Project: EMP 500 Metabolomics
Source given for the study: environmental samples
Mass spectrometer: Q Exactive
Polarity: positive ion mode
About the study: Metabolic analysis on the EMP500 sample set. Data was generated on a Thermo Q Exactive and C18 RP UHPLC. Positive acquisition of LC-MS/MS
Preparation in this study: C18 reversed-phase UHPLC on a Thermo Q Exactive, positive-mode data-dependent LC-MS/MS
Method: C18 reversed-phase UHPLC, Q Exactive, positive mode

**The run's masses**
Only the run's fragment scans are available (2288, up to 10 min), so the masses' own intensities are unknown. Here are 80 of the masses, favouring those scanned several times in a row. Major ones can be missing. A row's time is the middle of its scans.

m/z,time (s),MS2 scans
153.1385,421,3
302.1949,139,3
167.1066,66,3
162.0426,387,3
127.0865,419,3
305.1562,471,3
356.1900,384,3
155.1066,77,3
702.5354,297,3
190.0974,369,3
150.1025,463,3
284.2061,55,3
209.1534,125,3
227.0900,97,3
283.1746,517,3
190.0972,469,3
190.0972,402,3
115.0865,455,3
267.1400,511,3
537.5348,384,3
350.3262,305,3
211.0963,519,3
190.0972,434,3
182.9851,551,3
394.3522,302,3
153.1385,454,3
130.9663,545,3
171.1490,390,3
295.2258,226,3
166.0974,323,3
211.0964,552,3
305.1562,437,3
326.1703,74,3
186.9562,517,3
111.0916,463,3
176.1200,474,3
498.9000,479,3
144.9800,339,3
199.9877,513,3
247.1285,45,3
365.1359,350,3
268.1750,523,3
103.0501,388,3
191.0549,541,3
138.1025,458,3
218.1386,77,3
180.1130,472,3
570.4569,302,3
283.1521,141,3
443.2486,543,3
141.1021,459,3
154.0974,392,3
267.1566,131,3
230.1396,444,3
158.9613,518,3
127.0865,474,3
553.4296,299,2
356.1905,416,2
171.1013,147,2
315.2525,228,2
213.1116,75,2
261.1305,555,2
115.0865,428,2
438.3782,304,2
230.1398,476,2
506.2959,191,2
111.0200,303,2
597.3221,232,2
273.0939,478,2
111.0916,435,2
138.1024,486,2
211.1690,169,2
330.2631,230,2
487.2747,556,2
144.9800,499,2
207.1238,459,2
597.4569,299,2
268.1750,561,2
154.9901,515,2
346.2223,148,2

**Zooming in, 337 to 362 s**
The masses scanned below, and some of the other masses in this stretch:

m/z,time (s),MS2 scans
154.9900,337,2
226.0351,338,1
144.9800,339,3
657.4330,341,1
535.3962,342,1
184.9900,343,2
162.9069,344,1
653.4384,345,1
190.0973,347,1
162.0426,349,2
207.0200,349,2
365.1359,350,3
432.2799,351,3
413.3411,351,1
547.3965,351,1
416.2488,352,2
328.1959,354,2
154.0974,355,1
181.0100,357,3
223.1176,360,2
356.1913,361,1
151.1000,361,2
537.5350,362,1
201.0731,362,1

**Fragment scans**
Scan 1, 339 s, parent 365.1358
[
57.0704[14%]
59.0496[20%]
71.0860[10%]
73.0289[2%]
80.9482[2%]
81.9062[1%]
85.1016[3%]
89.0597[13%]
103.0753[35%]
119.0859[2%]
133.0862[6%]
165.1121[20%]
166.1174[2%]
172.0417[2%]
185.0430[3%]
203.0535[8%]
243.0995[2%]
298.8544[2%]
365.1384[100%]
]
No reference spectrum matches. Formula: undetermined. By mass alone: 165.1121 C7H17O4+, 103.0753 C5H11O2+, 89.0597 C4H9O2+, 59.0496 C3H7O+, 57.0704 C4H9+. Commonly read as 89.0597 (polyethylene glycol unit), though other structures fit.

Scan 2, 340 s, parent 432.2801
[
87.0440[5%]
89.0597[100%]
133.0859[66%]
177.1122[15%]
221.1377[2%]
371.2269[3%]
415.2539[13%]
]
[M+NH4]+ of C18H38O10, probably Nonaethylene glycol, OCCOCCOCCOCCOCCOCCOCCOCCOCCO. Estimated probability 0.88. Likely class: Organooxygen compounds.
Ranked candidates for C18H38O10 [M+NH4]+:
  Nonaethylene glycol, OCCOCCOCCOCCOCCOCCOCCOCCOCCO 88%
  not listed 12%

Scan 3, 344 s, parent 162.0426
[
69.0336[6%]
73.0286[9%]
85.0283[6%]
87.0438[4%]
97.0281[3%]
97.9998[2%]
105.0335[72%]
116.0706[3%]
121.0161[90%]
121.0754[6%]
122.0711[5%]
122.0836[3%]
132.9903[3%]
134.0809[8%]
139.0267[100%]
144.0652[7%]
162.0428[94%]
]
Likely calcium adduct ion: CaC2H10N4O2+. Estimated probability 0.67.

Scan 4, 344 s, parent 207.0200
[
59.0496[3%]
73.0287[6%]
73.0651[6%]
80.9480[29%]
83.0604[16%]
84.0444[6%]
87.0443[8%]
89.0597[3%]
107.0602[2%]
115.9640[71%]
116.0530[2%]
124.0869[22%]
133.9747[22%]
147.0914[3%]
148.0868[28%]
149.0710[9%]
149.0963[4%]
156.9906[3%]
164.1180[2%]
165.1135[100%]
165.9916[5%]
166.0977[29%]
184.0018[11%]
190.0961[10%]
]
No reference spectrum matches. Formula: undetermined.

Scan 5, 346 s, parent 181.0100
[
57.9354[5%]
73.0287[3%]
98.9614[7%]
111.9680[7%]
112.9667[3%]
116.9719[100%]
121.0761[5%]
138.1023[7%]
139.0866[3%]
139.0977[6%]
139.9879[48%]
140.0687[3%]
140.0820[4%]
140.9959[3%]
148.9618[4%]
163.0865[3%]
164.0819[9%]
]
Reads as inorganic or metal-containing ion. A better scan would help confirm this. Estimated probability 0.78.

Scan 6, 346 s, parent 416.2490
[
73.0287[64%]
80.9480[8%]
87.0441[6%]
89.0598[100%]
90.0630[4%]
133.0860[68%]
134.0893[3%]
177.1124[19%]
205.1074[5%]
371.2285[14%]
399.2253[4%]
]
Likely formula C17H34O10 ([M+NH4]+, ion C17H38NO10+). Estimated probability 0.90. Likely class: Carboxylic acids and derivatives.
Ranked candidates for C17H34O10 [M+NH4]+:
  O=COCCOCCOCCOCCOCCOCCOCCOCCO (in silico) 21%
  not listed 79%

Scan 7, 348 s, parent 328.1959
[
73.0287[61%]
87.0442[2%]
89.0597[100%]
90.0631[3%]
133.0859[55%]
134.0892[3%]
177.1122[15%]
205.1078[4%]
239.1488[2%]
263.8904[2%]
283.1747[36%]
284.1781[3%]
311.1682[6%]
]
[M+NH4]+ of C13H26O8, probably O=COCCOCCOCCOCCOCCOCCO. Estimated probability 0.75. Likely class: Carboxylic acids and derivatives.
Ranked candidates for C13H26O8 [M+NH4]+:
  O=COCCOCCOCCOCCOCCOCCO 75%
  not listed 25%

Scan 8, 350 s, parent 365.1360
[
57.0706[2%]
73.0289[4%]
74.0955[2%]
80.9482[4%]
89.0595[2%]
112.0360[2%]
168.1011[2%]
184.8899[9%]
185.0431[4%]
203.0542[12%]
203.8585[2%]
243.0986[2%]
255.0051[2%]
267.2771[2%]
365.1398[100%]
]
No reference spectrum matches. Formula: undetermined. By mass alone: 89.0595 C4H9O2+, 73.0289 C3H5O2+. Commonly read as 89.0595 (polyethylene glycol unit), though other structures fit.

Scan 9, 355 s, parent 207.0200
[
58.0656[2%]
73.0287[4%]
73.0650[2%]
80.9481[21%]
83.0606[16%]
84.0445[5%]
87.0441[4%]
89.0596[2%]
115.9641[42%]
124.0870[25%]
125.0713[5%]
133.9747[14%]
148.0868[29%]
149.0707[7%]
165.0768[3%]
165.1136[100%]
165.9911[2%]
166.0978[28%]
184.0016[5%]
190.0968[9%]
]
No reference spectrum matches. Formula: undetermined.

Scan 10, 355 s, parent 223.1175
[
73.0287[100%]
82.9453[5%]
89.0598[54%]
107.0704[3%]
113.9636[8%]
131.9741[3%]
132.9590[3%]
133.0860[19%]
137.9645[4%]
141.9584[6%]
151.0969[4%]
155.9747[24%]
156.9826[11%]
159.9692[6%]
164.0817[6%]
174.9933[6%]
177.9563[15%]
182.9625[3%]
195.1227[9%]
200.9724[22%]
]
Tentatively 2-[2-[2-(2-hydroxyethoxy)ethoxy]ethoxy]ethyl formate, O=COCCOCCOCCOCCO (C9H18O6, [M+H]+). Estimated probability 0.51. Likely class: Carboxylic acids and derivatives.
Ranked candidates for C9H18O6 [M+H]+:
  2-[2-[2-(2-hydroxyethoxy)ethoxy]ethoxy]ethyl formate, O=COCCOCCOCCOCCO 51%
  not listed 49%

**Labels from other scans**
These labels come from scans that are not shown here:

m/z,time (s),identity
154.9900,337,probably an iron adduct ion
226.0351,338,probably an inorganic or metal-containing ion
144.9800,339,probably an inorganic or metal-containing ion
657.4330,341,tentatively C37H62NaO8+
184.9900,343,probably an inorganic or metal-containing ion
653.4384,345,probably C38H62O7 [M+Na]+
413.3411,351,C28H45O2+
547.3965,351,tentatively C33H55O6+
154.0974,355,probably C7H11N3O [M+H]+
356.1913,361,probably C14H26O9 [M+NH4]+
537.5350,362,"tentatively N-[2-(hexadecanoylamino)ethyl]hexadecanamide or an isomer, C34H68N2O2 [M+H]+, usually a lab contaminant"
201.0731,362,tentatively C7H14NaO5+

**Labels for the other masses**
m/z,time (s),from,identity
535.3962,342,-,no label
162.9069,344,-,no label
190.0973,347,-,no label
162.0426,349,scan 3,probably a calcium adduct ion
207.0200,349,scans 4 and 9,no label
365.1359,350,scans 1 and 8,no label
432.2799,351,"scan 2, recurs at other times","likely Nonaethylene glycol, C18H38O10 [M+NH4]+, usually a lab contaminant (perhaps background, or a peak's tail)"
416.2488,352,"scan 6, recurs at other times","probably C17H34O10 [M+NH4]+ (perhaps background, or a peak's tail)"
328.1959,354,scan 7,"likely O=COCCOCCOCCOCCOCCOCCO, C13H26O8 [M+NH4]+, usually a lab contaminant"
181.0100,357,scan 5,probably an inorganic or metal-containing ion
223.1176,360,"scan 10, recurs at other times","tentatively 2-[2-[2-(2-hydroxyethoxy)ethoxy]ethoxy]ethyl formate, C9H18O6 [M+H]+, usually a lab contaminant (perhaps background, or a peak's tail)"
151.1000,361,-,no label